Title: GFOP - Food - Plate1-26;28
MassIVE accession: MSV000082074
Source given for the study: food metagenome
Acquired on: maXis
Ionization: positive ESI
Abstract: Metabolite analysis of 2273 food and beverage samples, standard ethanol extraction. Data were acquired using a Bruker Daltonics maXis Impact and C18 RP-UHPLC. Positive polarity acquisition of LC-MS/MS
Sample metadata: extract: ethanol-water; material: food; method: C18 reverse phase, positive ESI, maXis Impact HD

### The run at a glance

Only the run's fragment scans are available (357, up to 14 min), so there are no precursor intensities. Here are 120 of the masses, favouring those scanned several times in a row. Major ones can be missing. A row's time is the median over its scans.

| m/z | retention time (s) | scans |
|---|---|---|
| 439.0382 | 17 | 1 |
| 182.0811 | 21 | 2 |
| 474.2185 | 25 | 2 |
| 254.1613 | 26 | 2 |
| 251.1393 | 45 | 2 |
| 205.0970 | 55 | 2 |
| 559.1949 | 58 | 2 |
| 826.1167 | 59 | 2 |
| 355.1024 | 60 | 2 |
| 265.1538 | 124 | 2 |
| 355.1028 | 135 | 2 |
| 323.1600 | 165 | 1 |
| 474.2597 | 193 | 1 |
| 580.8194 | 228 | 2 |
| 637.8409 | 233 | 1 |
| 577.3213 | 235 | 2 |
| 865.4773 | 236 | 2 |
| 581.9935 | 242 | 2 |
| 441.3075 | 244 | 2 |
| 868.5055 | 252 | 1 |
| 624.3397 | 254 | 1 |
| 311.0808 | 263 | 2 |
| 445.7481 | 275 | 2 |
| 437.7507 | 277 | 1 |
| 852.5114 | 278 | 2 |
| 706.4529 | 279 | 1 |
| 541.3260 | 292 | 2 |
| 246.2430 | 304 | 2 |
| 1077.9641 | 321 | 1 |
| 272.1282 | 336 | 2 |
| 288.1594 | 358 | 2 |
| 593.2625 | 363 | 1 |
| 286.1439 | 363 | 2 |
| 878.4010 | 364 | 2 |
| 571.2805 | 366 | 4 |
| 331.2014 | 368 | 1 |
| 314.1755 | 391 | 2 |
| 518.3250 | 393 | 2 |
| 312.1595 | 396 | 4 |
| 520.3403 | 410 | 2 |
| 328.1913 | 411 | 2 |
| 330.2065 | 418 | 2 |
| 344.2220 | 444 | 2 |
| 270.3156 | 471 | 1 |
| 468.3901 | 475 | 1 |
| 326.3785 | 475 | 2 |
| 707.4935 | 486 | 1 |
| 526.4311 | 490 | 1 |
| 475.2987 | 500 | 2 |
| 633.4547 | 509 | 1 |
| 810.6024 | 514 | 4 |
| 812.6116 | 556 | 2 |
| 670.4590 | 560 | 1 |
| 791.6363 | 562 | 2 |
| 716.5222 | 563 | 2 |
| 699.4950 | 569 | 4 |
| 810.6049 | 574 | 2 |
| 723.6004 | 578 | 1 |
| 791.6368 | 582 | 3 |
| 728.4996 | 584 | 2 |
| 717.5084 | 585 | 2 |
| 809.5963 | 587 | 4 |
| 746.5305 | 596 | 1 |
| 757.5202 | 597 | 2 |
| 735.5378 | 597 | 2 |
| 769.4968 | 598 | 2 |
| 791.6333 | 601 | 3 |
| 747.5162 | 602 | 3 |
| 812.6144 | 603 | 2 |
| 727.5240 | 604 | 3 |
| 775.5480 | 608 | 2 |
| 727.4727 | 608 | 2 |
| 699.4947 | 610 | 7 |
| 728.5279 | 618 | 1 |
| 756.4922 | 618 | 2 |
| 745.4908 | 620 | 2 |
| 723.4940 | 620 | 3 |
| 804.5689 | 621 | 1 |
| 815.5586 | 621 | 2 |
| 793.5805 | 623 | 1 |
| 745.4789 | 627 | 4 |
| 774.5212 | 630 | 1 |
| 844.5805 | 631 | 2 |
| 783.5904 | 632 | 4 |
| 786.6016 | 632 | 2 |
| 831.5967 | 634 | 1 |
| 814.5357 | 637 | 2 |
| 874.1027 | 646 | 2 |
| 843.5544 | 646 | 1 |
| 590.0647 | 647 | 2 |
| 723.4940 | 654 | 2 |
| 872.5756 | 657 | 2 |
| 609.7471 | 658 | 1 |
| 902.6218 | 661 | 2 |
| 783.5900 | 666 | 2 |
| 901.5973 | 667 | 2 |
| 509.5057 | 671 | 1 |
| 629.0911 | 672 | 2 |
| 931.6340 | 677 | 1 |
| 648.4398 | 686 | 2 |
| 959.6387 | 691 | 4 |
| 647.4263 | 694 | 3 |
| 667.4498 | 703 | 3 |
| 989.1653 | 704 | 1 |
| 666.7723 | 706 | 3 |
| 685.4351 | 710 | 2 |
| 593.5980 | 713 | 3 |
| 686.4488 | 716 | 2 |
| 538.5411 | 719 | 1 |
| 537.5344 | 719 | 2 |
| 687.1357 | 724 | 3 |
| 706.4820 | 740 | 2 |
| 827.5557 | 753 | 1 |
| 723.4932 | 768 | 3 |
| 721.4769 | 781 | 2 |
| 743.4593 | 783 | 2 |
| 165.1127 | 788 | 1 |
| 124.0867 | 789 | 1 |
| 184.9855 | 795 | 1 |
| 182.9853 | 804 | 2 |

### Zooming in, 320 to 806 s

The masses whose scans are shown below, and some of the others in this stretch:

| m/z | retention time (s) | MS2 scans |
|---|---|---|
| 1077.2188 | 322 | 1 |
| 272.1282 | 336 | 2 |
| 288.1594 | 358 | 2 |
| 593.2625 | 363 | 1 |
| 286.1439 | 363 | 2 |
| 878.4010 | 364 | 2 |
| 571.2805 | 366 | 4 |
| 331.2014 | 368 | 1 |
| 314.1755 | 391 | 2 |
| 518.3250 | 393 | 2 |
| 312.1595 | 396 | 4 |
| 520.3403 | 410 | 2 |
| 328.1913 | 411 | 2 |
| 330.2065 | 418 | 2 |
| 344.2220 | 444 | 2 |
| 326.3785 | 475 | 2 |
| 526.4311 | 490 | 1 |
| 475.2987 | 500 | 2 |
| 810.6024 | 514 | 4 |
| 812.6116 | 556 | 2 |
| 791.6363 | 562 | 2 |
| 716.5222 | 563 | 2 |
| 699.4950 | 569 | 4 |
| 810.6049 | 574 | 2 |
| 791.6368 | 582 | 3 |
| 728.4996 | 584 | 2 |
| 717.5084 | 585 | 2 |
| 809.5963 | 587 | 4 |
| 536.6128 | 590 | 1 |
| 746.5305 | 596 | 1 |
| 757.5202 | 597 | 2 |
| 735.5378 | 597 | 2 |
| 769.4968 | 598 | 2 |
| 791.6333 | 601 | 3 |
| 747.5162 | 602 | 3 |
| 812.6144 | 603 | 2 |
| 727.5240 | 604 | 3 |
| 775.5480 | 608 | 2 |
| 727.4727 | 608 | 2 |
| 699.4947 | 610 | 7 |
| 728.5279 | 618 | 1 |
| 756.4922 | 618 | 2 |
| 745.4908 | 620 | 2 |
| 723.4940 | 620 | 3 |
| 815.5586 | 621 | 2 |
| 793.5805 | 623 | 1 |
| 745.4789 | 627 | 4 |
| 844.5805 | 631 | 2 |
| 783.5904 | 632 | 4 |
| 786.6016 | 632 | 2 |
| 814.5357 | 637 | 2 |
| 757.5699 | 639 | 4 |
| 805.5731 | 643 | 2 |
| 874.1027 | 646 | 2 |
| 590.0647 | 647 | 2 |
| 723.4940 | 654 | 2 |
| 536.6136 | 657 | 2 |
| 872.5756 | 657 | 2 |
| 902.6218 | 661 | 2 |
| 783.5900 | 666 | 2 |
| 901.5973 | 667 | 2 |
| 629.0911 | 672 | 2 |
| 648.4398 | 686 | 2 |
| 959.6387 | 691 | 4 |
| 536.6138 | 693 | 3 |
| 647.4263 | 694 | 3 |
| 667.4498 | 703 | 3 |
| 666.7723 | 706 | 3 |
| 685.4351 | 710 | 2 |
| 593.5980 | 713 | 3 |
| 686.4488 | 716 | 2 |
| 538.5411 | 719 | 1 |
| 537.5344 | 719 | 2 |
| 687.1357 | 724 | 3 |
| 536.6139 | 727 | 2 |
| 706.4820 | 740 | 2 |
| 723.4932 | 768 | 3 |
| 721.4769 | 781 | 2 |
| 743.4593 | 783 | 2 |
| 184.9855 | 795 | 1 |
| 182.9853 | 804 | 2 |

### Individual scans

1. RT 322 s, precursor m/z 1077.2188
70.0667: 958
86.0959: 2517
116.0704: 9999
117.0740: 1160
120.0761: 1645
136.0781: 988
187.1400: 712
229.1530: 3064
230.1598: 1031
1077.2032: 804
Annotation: Small ions: 116.0704 C5H10NO2+, 86.0959 C5H12N+. Possible markers: 86.0959 (leucine or isoleucine immonium). Formula: undetermined. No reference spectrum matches.

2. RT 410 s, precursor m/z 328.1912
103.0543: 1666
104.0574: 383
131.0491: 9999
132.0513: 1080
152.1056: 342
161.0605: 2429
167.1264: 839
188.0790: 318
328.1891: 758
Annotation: The ion is C20H26NO3+. Class: Benzodioxoles. A better scan would help confirm this.
Fragment ions:
  328.1891: C20H26NO3+ precursor
  131.0491: C9H7O+
  103.0543: C8H7+

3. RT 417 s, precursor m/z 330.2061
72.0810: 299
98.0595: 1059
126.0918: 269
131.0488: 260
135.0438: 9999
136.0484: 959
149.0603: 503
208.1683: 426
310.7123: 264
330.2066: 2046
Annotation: Tentatively Piperamide-C9:1, O=C(CCCCCCC=Cc1ccc2c(c1)OCO2)N1CCCC1 (C20H27NO3, [M+H]+). Class: Benzodioxoles.
Fragment ions:
  330.2066: C20H28NO3+ precursor
  208.1683: C13H22NO+
  149.0603: C9H9O2+
  135.0438: C8H7O2+
  98.0595: C5H8NO+
Chance of each structure for C20H27NO3 [M+H]+:
  Piperamide-C9:1, O=C(CCCCCCC=Cc1ccc2c(c1)OCO2)N1CCCC1: 63%
  not listed: 37%

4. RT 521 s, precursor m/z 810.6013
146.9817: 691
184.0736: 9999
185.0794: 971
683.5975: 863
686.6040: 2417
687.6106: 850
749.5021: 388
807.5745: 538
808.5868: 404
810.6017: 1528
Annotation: Ion C46H85NO8P+, likely [M+H]+ of C46H84NO8P; structure open. Class: Glycerophospholipids.
Fragment ions:
  810.6017: C46H85NO8P+ precursor
  683.5975: C45H79O4+
  184.0736: C5H15NO4P+

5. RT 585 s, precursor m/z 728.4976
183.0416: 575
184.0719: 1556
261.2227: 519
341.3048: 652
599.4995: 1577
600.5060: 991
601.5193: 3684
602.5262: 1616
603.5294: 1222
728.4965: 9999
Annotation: Formula: undetermined. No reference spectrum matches.

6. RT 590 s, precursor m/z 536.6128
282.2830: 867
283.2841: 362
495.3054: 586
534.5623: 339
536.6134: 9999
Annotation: Ion formula probably C37H78N+.

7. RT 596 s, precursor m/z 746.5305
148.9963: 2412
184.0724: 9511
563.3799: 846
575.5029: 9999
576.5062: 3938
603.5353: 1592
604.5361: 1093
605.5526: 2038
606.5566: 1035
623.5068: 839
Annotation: Formula: undetermined. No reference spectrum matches.

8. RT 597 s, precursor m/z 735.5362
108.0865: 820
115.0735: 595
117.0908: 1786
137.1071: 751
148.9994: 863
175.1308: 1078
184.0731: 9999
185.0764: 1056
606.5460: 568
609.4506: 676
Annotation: Small ions: 137.1071 C8H13N2+, 117.0908 C6H13O2+. Formula: undetermined. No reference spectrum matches.

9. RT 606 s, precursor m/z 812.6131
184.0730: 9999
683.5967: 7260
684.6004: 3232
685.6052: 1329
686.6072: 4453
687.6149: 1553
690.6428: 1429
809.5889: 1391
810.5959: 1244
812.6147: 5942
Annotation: Ion C46H87NO8P+, likely [M+H]+ of C46H86NO8P; structure open. Class: Glycerophospholipids. A better scan would help confirm this.
Fragment ions:
  812.6147: C46H87NO8P+ precursor
  686.6072: C44H80NO4+
  683.5967: C45H79O4+
  184.0730: C5H15NO4P+

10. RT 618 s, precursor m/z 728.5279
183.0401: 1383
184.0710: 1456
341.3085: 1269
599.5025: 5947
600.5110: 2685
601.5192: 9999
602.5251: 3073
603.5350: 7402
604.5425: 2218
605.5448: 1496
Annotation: Formula: undetermined. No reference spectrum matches.

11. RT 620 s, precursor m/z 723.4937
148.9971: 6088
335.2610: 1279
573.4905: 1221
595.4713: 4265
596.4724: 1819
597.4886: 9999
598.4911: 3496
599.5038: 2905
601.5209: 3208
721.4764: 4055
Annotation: The ion is C39H73NaO8P+. This ion alone may not settle the call.

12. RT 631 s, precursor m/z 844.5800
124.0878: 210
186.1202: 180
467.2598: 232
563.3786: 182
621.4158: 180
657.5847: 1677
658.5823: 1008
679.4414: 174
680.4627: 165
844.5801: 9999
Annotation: Ion formula probably C47H84NNaO8P+.
Fragment ions:
  844.5801: C47H84NNaO8P+ precursor
  657.5847: C46H75NO+•
  621.4158: C35H60NO6P+•

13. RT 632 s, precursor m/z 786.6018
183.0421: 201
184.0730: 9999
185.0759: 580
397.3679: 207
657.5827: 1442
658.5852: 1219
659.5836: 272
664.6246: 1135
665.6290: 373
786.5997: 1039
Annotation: phosphatidylcholine; PC 36:2; C44H84NO8P; [M+H]+.
Fragment ions:
  786.5997: C44H85NO8P+ precursor
  664.6246: C42H82NO4+
  658.5852: C43H78O4+•
  657.5827: C43H77O4+
  184.0730: C5H15NO4P+

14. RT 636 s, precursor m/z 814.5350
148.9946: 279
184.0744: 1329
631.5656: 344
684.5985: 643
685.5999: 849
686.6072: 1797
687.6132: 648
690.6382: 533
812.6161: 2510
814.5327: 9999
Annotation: The ion is best explained as C47H77NO8P+.

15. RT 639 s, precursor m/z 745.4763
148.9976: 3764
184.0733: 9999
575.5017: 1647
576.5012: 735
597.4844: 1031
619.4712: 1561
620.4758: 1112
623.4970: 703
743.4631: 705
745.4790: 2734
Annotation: Candidate ion formulas, none certain: C38H70N2O10P+, score 0.16. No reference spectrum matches.

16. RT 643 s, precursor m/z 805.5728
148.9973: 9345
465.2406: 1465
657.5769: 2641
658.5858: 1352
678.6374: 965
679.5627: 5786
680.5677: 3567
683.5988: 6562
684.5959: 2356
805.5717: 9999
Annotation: Ion formula probably C45H83NaO8P+. This ion alone may not settle the call.
Fragment ions:
  805.5717: C45H83NaO8P+ precursor
  657.5769: C41H78NaO4+
  148.9973: C2H7NaO4P+

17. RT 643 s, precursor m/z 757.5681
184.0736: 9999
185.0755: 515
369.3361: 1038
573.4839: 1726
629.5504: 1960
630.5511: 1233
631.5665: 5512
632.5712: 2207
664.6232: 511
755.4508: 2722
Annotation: Candidate ion formulas, none certain: C40H77N4O9+, score 0.09. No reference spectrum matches.

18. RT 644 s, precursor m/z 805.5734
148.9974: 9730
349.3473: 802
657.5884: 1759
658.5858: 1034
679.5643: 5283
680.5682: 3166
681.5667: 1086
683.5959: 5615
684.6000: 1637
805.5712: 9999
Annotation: Ion formula probably C45H83NaO8P+. This ion alone may not settle the call.
Fragment ions:
  805.5712: C45H83NaO8P+ precursor
  683.5959: C43H80NaO4+
  349.3473: C24H45O+
  148.9974: C2H7NaO4P+

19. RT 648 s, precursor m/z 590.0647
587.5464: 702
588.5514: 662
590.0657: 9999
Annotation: Likely inorganic or metal-containing ion. A better scan would help confirm this.

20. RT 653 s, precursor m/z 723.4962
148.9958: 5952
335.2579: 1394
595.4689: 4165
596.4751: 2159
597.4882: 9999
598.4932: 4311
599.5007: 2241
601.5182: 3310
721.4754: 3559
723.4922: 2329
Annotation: Ion formula probably C41H72O8P+. The call may need more than this one scan.
Fragment ions:
  723.4922: C41H72O8P+ precursor
  601.5182: C39H69O4+
  599.5007: C39H67O4+
  597.4882: C39H65O4+
  335.2579: C21H35O3+
Chance of each structure for C41H71O8P [M+H]+:
  CCC=CCC=CCC=CCCCCCCCC(=O)OC(COC(=O)CCCCCCCC=CCC=CCCCCC)COP(=O)(O)OCC: 17%
  not listed: 83%

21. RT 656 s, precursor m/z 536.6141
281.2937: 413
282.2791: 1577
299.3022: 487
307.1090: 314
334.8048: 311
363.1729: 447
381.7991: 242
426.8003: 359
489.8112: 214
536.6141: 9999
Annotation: Ion formula probably C37H78N+. A better scan would help confirm this.

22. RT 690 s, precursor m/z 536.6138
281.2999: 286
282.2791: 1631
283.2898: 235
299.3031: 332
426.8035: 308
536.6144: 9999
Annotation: Ion formula probably C37H78N+. A better scan would help confirm this.

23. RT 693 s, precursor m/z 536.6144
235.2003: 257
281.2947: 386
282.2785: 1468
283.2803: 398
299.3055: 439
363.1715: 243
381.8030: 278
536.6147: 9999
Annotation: Ion formula probably C37H78N+.

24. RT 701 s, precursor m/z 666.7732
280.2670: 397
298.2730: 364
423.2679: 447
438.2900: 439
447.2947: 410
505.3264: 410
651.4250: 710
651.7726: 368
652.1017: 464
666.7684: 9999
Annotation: Likely inorganic or metal-containing ion. A better scan would help confirm this.

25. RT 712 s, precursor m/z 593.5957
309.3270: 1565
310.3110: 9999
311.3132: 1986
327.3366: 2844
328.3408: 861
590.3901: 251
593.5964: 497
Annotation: [M+H]+ of C38H76N2O2; probably CCCCCCCCCCCCCCCCCC(=O)NCCNC(=O)CCCCCCCCCCCCCCCCC or a near isomer. Class: Fatty Acyls.
Fragment ions:
  593.5964: C38H77N2O2+ precursor
  327.3366: C20H43N2O+
  310.3110: C20H40NO+
  309.3270: C20H41N2+

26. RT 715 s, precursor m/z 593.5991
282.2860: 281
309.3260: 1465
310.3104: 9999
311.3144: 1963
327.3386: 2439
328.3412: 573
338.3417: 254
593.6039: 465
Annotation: [M+H]+ of C38H76N2O2; probably CCCCCCCCCCCCCCCCCC(=O)NCCNC(=O)CCCCCCCCCCCCCCCCC or a near isomer. Class: Fatty Acyls.
Fragment ions:
  593.6039: C38H77N2O2+ precursor
  310.3104: C20H40NO+
  309.3260: C20H41N2+

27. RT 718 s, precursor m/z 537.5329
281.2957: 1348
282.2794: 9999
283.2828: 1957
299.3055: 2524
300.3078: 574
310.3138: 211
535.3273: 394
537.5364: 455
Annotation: Tentatively N-[2-(hexadecanoylamino)ethyl]hexadecanamide, CCCCCCCCCCCCCCCC(=O)NCCNC(=O)CCCCCCCCCCCCCCC or a related isomer (C34H68N2O2, [M+H]+). Class: Fatty Acyls.
Fragment ions:
  537.5364: C34H69N2O2+ precursor
  299.3055: C18H39N2O+
  282.2794: C18H36NO+
  281.2957: C18H37N2+

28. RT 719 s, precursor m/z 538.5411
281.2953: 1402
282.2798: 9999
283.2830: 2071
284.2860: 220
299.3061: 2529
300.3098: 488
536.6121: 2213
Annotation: Ion C34H69N2O2+, likely [M+H]+ of C34H68N2O2; structure open. The selected precursor is its M+1 isotope peak.

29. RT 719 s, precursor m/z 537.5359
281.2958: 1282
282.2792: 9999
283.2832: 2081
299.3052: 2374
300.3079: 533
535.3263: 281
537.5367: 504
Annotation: Tentatively N-[2-(hexadecanoylamino)ethyl]hexadecanamide, CCCCCCCCCCCCCCCC(=O)NCCNC(=O)CCCCCCCCCCCCCCC or a related isomer (C34H68N2O2, [M+H]+). Class: Fatty Acyls.
Fragment ions:
  537.5367: C34H69N2O2+ precursor
  299.3052: C18H39N2O+
  282.2792: C18H36NO+
  281.2958: C18H37N2+

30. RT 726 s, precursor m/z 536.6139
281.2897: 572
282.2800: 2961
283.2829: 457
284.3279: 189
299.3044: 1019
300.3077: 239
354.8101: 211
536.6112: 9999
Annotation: Ion formula probably C37H78N+.

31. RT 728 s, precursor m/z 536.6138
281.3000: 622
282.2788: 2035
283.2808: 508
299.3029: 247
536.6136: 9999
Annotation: Ion formula probably C37H78N+.

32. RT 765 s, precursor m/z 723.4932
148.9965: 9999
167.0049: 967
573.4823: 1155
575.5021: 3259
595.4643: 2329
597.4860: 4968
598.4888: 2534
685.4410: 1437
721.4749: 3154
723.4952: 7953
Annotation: Tentatively CCCCCC=CCC=CCCCCCCCC(=O)OCC(COP(=O)(O)OCC)OC(=O)CCCCCCCCCCCCCCC or a related isomer (C39H73O8P, [M+Na]+). Class: Glycerophospholipids.
Fragment ions:
  723.4952: C39H73NaO8P+ precursor
  573.4823: C35H66NaO4+
  148.9965: C2H7NaO4P+

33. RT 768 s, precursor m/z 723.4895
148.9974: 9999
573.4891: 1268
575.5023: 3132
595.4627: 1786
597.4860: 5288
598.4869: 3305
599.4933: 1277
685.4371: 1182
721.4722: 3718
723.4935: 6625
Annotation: Tentatively CCCCCC=CCC=CCCCCCCCC(=O)OCC(COP(=O)(O)OCC)OC(=O)CCCCCCCCCCCCCCC or a related isomer (C39H73O8P, [M+Na]+). Class: Glycerophospholipids.
Fragment ions:
  723.4935: C39H73NaO8P+ precursor
  573.4891: C37H65O4+
  148.9974: C2H7NaO4P+

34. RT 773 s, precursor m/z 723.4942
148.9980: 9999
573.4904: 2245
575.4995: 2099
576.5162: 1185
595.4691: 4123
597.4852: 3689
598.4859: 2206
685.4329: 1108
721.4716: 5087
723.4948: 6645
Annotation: Ion formula probably C41H72O8P+. This ion alone may not settle the call.

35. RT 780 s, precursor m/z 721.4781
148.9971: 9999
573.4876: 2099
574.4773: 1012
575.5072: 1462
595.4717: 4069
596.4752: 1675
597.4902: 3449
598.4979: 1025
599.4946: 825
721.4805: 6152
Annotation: Ion C39H71NaO8P+, likely [M+Na]+ of C39H71O8P; structure open. Class: Glycerophospholipids.
Fragment ions:
  721.4805: C39H71NaO8P+ precursor
  573.4876: C37H65O4+
  148.9971: C2H7NaO4P+

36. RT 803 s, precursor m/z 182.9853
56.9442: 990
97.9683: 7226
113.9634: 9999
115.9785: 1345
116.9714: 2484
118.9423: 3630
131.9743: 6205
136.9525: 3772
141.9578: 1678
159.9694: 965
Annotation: Likely inorganic or metal-containing ion.

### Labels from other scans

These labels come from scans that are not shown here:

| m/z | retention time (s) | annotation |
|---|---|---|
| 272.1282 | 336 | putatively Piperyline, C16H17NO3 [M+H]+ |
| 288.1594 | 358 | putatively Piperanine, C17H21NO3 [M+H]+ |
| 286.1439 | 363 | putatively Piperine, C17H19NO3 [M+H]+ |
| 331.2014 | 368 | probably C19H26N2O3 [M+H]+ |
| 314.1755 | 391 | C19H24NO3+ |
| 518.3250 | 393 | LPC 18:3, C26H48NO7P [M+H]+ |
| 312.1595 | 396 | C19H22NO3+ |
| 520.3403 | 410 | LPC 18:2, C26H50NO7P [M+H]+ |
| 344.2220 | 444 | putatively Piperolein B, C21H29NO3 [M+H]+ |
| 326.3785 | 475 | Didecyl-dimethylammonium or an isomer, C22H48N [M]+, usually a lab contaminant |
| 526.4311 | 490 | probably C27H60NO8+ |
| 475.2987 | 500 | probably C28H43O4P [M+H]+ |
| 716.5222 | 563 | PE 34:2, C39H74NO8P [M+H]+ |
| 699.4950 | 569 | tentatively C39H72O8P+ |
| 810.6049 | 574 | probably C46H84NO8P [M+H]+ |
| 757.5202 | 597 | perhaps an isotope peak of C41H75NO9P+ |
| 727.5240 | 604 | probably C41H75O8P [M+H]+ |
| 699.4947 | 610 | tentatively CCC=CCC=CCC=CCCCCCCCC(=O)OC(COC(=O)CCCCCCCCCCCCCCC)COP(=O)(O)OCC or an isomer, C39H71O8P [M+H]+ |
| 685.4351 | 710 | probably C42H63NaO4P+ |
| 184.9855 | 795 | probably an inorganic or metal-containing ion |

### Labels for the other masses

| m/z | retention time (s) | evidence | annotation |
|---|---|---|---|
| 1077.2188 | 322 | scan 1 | unknown |
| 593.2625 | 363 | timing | probably [2M+Na]+ of the molecule that gives 286.1439 (putatively Piperine) |
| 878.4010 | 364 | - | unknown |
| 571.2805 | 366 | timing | probably [2M+H]+ of the molecule that gives 286.1439 (putatively Piperine) |
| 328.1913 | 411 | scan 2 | probably C20H26NO3+ |
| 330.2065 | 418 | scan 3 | tentatively Piperamide-C9:1, C20H27NO3 [M+H]+ |
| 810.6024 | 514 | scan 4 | probably C46H84NO8P [M+H]+ |
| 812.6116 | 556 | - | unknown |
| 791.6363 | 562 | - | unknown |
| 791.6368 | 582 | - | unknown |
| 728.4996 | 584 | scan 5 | unknown |
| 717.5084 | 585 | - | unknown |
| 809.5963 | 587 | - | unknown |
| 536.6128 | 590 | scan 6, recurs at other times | tentatively C37H78N+ (perhaps background, or a peak's tail) |
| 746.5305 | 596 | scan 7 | unknown |
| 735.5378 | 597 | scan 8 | unknown |
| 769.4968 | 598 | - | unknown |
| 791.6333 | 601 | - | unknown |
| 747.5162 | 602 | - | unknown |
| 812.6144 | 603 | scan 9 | probably C46H86NO8P [M+H]+ |
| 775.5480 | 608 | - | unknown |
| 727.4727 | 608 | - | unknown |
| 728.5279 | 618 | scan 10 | unknown |
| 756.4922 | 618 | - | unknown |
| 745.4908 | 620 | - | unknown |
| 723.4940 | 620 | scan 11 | probably C39H73NaO8P+ |
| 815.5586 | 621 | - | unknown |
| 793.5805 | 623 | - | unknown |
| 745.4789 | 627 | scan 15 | unknown |
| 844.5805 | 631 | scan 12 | tentatively C47H84NNaO8P+ |
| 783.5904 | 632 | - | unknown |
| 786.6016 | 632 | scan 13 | PC 36:2, C44H84NO8P [M+H]+ |
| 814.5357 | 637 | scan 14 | C47H77NO8P+ |
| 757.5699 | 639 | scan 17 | unknown |
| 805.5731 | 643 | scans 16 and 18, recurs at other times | tentatively C45H83NaO8P+ (perhaps background, or a peak's tail) |
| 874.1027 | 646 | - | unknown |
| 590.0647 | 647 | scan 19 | probably an inorganic or metal-containing ion |
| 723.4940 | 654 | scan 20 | tentatively C41H72O8P+ |
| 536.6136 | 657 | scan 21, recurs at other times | tentatively C37H78N+ (perhaps background, or a peak's tail) |
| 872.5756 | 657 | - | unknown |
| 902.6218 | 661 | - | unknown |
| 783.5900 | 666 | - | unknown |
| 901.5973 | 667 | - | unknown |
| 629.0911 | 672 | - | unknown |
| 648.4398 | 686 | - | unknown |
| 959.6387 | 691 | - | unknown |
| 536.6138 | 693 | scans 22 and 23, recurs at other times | tentatively C37H78N+ (perhaps background, or a peak's tail) |
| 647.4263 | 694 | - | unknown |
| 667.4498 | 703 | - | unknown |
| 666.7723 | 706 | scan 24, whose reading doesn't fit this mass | unknown |
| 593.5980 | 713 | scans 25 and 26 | likely CCCCCCCCCCCCCCCCCC(=O)NCCNC(=O)CCCCCCCCCCCCCCCCC or an isomer, C38H76N2O2 [M+H]+, usually a lab contaminant |
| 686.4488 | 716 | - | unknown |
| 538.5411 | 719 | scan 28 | perhaps an isotope peak of C34H69N2O2+ |
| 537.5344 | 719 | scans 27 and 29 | tentatively N-[2-(hexadecanoylamino)ethyl]hexadecanamide or an isomer, C34H68N2O2 [M+H]+, usually a lab contaminant |
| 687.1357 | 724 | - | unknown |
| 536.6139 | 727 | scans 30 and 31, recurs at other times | tentatively C37H78N+ (perhaps background, or a peak's tail) |
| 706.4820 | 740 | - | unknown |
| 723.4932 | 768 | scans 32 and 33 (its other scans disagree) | tentatively CCCCCC=CCC=CCCCCCCCC(=O)OCC(COP(=O)(O)OCC)OC(=O)CCCCCCCCCCCCCCC or an isomer, C39H73O8P [M+Na]+ |
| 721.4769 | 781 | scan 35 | probably C39H71O8P [M+Na]+ |
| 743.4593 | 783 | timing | probably [M+2Na-H]+ of the molecule that gives 721.4769 (C39H71O8P) |
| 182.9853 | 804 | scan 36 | probably an inorganic or metal-containing ion |

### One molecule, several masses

- At 363 s, 3 masses probably come from one molecule, putatively Piperine (C17H19NO3): 286.1439 [M+H]+, 571.2805 [2M+H]+ and 593.2625 [2M+Na]+.
- At 781 s, 2 masses probably come from one molecule, C39H71O8P: 721.4769 [M+Na]+ and 743.4593 [M+2Na-H]+.